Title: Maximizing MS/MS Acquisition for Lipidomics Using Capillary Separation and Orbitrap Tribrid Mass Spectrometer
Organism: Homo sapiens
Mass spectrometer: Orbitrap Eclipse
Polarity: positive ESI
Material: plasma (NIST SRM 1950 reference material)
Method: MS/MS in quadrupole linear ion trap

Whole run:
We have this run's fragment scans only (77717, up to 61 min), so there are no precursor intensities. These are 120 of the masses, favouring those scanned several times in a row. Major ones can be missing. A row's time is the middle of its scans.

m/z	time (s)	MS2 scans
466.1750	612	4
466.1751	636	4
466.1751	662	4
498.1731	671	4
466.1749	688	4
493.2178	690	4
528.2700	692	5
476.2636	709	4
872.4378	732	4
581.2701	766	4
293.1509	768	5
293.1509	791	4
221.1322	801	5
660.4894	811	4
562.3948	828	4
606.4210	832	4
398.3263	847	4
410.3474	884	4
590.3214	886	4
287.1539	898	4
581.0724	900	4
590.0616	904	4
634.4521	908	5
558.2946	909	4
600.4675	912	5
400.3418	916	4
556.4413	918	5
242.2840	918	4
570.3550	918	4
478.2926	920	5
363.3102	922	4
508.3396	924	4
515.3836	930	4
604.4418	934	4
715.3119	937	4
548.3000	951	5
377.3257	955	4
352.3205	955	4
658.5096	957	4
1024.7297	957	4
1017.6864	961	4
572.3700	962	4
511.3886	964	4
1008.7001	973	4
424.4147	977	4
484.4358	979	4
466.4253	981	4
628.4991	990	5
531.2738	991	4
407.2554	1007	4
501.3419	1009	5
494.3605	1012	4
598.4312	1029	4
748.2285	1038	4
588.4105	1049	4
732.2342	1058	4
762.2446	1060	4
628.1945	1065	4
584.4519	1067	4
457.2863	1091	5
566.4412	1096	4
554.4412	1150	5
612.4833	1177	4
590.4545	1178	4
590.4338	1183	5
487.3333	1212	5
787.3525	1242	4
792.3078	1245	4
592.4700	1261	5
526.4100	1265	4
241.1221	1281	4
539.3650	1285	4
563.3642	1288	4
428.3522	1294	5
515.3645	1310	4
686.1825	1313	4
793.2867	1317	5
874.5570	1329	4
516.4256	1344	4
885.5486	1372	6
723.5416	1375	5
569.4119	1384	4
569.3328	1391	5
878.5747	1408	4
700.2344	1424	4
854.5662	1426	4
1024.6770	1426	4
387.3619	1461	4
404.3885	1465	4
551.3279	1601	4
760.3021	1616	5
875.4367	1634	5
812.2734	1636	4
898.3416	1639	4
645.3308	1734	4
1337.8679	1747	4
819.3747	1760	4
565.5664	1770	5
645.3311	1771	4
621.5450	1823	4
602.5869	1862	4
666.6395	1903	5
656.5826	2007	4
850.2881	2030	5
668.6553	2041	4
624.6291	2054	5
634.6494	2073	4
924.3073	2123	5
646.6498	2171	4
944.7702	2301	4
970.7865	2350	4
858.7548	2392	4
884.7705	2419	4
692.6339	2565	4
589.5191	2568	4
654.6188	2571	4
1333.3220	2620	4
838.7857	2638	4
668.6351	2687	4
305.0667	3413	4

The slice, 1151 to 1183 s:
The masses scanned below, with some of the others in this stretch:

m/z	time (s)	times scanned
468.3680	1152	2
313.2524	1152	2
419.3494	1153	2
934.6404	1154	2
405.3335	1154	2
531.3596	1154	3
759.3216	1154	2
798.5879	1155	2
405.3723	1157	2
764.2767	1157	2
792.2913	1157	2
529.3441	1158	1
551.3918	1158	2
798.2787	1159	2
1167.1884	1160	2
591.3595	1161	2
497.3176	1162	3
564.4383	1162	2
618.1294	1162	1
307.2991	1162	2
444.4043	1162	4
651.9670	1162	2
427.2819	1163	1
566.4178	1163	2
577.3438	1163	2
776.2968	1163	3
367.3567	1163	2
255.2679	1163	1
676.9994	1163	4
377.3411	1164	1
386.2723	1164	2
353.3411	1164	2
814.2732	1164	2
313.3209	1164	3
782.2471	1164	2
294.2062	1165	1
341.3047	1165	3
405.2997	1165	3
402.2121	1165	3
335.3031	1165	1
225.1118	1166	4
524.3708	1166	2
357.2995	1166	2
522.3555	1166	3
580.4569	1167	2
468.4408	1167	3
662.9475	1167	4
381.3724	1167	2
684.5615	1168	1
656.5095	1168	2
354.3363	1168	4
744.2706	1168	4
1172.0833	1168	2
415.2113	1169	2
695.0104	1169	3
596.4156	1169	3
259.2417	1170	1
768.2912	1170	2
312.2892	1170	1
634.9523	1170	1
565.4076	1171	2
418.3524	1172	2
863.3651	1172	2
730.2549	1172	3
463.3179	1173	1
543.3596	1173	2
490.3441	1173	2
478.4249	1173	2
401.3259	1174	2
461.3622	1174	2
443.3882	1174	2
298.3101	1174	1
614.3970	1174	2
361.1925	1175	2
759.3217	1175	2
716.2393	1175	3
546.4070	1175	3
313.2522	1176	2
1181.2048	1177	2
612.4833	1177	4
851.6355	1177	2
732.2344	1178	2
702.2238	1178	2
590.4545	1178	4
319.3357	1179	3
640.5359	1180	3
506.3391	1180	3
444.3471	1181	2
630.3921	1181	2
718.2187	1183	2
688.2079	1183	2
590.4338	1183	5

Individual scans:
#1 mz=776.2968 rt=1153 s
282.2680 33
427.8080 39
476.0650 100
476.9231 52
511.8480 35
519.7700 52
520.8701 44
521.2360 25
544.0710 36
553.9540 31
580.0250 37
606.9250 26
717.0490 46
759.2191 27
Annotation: Tentative composition C34H50NO19+. Some main peaks are unassigned, so the spectrum may be mixed.

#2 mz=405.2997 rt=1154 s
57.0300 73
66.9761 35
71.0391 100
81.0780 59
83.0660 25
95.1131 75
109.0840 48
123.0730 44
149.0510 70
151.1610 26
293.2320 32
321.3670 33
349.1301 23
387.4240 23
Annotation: Composition C25H41O4+; not identified further. A better scan would help confirm this. Some main peaks are unassigned, so the spectrum may be mixed.

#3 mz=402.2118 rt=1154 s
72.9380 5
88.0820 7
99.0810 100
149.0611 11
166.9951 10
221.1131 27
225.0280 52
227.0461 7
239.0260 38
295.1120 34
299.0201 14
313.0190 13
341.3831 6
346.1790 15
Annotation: Reads as siloxane background ion. A better scan would help confirm this.

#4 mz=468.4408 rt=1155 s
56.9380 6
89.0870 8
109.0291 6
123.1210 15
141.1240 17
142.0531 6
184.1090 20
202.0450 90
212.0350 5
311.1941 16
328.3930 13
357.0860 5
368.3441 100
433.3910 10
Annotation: Tentative composition C29H58NO3+.

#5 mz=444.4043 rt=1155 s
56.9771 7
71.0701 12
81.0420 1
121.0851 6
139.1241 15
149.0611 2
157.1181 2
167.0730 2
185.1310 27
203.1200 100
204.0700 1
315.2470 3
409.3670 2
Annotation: Composition C26H54NO4+; not identified further. A better scan would help confirm this. Some main peaks are unassigned, so the spectrum may be mixed.

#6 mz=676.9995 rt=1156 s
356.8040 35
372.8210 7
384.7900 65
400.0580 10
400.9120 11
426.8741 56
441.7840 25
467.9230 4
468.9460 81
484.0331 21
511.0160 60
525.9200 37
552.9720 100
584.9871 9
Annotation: Reads as inorganic or metal-containing ion.

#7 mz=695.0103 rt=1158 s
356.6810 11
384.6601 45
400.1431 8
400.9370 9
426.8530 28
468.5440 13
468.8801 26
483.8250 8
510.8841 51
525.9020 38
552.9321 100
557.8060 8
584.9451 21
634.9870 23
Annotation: Reads as inorganic or metal-containing ion.

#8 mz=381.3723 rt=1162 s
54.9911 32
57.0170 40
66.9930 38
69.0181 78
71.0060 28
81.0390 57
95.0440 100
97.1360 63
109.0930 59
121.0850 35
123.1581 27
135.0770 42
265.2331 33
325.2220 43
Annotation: Composition C25H49O2+; not identified further. A better scan would help confirm this. Some main peaks are unassigned, so the spectrum may be mixed.

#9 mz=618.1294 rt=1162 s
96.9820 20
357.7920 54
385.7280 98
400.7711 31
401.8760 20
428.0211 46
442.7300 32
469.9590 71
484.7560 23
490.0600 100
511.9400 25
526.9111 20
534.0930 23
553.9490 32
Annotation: Reads as inorganic or metal-containing ion.

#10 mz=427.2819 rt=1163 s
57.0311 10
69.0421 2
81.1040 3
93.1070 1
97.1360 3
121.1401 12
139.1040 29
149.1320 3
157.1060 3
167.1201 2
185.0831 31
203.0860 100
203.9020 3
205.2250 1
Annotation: Composition C25H40NaO4+; not identified further. This ion alone may not settle the call.

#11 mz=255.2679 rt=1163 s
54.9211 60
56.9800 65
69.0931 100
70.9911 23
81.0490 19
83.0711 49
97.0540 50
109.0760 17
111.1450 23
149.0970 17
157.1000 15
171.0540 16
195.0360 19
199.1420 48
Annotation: No annotation.

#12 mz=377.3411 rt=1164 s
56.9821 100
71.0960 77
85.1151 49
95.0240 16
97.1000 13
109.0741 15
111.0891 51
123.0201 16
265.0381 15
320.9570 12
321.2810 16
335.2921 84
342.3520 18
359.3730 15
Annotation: Mass differences fit C3H6 to 335.2921.

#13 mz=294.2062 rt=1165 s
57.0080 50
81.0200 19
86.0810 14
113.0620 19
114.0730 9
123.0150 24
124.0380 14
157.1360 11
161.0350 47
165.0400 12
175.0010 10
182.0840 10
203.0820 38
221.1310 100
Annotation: Tentative composition C17H28NO3+. Some main peaks are unassigned, so the spectrum may be mixed.

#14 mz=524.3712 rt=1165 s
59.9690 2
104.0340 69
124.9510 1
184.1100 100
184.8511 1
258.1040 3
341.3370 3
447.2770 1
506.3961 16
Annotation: Composition C26H55NO7P+; not identified further.
Fragment ions: 104.0340 C3H6NO3+; 184.1100 C6H19NO3P+

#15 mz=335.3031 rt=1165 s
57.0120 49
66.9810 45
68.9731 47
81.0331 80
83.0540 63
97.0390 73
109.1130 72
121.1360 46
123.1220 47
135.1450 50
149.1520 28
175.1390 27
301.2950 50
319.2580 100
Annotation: No confident match or formula.

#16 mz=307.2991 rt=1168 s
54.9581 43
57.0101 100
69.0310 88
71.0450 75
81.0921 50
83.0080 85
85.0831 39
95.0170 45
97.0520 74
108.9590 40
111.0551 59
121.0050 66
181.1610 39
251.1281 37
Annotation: Not annotated.

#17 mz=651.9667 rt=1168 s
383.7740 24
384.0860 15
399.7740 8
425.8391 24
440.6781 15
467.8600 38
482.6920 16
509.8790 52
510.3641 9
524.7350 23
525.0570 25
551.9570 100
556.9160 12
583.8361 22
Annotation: Reads as inorganic or metal-containing ion.

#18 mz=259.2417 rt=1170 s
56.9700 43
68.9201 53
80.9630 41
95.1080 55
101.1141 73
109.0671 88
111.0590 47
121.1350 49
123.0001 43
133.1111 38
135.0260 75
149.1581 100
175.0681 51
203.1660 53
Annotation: No annotation.

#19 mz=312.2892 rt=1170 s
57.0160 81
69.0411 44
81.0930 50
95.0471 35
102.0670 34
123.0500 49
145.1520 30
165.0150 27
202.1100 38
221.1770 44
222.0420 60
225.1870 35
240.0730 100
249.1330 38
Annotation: Tentative composition C19H38NO2+. A better scan would help confirm this.

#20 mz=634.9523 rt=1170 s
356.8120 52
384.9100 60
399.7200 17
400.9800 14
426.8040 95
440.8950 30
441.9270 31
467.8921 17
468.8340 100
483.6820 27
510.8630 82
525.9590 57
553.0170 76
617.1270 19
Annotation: Reads as inorganic or metal-containing ion.

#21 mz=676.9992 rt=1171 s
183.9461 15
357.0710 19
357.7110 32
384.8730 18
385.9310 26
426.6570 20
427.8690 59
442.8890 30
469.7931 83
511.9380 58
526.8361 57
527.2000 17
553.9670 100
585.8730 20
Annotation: Reads as inorganic or metal-containing ion.

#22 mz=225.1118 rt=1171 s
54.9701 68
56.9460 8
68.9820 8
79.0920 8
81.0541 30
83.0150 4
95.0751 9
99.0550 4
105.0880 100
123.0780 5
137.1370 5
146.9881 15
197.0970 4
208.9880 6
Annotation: Composition C12H17O4+; not identified further. A better scan would help confirm this.

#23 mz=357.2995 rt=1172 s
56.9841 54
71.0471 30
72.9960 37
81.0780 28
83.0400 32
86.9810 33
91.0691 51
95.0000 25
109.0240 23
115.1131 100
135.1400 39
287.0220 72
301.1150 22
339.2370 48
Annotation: Tentative composition C21H41O4+. A better scan would help confirm this. Some main peaks are unassigned, so the spectrum may be mixed.

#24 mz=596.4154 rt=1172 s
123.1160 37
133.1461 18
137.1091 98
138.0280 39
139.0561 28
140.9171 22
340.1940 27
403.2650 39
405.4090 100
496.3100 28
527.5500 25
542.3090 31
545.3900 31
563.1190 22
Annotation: Composition C33H58NO8+; not identified further. A better scan would help confirm this. Some main peaks are unassigned, so the spectrum may be mixed.

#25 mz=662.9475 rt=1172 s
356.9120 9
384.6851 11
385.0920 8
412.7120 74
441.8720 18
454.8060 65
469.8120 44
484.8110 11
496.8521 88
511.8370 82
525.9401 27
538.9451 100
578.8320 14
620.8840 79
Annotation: Reads as inorganic or metal-containing ion.

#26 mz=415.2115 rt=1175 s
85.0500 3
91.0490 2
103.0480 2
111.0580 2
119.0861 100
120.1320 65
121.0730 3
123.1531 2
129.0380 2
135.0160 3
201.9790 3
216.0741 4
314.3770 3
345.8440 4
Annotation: Tentative composition C24H31O6+.
Fragment ions: 119.0861 C9H11+

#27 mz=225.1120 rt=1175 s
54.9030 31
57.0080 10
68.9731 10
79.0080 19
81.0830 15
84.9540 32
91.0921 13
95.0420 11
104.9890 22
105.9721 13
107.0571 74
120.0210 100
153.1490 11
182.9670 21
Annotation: Composition C12H17O4+; not identified further. A better scan would help confirm this. Some main peaks are unassigned, so the spectrum may be mixed.

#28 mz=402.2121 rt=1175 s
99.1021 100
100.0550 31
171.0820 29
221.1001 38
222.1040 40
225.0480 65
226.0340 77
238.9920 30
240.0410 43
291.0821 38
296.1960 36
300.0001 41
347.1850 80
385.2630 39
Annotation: Reads as siloxane background ion. A better scan would help confirm this.

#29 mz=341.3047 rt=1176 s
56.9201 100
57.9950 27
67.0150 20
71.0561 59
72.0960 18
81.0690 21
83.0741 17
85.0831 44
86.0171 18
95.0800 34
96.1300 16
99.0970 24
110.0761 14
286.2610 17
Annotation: Tentative composition C21H41O3+. A better scan would help confirm this. Some main peaks are unassigned, so the spectrum may be mixed.

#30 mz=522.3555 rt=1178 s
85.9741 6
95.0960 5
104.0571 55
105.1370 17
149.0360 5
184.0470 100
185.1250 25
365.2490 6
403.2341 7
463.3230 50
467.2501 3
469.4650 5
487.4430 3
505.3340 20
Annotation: Tentative composition C26H53NO7P+. A better scan would help confirm this. Some main peaks are unassigned, so the spectrum may be mixed.

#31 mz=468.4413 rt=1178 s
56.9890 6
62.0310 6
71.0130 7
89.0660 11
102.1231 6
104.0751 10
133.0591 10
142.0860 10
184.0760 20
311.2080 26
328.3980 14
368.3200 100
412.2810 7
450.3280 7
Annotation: Not annotated.

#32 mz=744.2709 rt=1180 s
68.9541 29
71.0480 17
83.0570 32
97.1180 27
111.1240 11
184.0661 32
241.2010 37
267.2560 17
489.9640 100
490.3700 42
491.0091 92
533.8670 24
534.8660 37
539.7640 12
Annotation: Tentative composition C33H46NO18+. A better scan would help confirm this. Some main peaks are unassigned, so the spectrum may be mixed.

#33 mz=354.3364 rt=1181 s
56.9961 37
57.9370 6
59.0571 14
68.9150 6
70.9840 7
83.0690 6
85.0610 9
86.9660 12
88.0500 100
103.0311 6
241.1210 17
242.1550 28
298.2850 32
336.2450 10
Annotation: Tentative composition C22H44NO2+. A better scan would help confirm this.

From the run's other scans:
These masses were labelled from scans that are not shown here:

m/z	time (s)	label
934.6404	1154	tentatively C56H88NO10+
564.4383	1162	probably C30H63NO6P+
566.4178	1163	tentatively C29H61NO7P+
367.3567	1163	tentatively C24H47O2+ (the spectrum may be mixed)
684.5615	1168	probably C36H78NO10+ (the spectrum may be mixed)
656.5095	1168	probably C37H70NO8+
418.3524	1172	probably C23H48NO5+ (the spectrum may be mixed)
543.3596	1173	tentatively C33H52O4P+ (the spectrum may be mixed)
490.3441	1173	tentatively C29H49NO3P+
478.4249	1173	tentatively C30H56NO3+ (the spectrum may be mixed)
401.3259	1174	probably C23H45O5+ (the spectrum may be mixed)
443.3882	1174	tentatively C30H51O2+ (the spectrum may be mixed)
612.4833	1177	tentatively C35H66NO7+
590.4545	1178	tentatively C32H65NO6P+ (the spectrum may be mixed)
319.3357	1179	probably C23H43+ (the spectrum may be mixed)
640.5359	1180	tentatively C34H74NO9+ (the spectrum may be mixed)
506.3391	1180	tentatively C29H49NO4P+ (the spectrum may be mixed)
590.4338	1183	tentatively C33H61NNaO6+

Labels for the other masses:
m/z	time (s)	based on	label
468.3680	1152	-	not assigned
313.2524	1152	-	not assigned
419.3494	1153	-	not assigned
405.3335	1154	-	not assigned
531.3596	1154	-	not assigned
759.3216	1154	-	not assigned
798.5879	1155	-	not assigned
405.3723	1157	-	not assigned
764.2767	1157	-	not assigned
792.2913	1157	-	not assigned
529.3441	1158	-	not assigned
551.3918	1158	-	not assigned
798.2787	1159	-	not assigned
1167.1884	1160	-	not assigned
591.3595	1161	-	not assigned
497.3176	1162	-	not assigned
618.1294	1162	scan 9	probably an inorganic or metal-containing ion
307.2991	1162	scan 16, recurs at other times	not assigned (perhaps background, or a peak's tail)
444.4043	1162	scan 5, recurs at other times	probably C26H54NO4+ (the spectrum may be mixed) (perhaps background, or a peak's tail)
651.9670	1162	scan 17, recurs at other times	probably an inorganic or metal-containing ion (perhaps background, or a peak's tail)
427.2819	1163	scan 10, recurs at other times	probably C25H40NaO4+ (perhaps background, or a peak's tail)
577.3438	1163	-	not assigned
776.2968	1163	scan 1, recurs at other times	tentatively C34H50NO19+ (the spectrum may be mixed) (perhaps background, or a peak's tail)
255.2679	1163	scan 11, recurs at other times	not assigned (perhaps background, or a peak's tail)
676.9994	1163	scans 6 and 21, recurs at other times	probably an inorganic or metal-containing ion (perhaps background, or a peak's tail)
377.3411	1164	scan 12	not assigned
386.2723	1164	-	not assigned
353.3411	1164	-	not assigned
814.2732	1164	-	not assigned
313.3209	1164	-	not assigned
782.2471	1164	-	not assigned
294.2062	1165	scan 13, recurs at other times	tentatively C17H28NO3+ (the spectrum may be mixed) (perhaps background, or a peak's tail)
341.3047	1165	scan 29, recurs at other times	tentatively C21H41O3+ (the spectrum may be mixed) (perhaps background, or a peak's tail)
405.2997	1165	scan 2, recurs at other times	probably C25H41O4+ (the spectrum may be mixed) (perhaps background, or a peak's tail)
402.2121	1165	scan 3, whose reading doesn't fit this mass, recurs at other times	not assigned (perhaps background, or a peak's tail)
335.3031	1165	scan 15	not assigned
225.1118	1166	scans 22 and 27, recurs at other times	probably C12H17O4+ (perhaps background, or a peak's tail)
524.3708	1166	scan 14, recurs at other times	C26H55NO7P+ (perhaps background, or a peak's tail)
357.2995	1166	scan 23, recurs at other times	tentatively C21H41O4+ (the spectrum may be mixed) (perhaps background, or a peak's tail)
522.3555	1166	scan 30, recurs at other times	tentatively C26H53NO7P+ (the spectrum may be mixed) (perhaps background, or a peak's tail)
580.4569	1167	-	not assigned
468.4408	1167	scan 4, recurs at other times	tentatively C29H58NO3+ (perhaps background, or a peak's tail)
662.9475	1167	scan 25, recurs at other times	probably an inorganic or metal-containing ion (perhaps background, or a peak's tail)
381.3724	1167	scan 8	probably C25H49O2+ (the spectrum may be mixed)
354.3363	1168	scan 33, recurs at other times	tentatively C22H44NO2+ (perhaps background, or a peak's tail)
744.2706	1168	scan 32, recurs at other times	tentatively C33H46NO18+ (the spectrum may be mixed) (perhaps background, or a peak's tail)
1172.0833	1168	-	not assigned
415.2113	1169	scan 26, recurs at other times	tentatively C24H31O6+ (perhaps background, or a peak's tail)
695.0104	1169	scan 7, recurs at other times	probably an inorganic or metal-containing ion (perhaps background, or a peak's tail)
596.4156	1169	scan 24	probably C33H58NO8+ (the spectrum may be mixed)
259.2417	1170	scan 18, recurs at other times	not assigned (perhaps background, or a peak's tail)
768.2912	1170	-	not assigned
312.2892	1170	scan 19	tentatively C19H38NO2+
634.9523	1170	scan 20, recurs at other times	probably an inorganic or metal-containing ion (perhaps background, or a peak's tail)
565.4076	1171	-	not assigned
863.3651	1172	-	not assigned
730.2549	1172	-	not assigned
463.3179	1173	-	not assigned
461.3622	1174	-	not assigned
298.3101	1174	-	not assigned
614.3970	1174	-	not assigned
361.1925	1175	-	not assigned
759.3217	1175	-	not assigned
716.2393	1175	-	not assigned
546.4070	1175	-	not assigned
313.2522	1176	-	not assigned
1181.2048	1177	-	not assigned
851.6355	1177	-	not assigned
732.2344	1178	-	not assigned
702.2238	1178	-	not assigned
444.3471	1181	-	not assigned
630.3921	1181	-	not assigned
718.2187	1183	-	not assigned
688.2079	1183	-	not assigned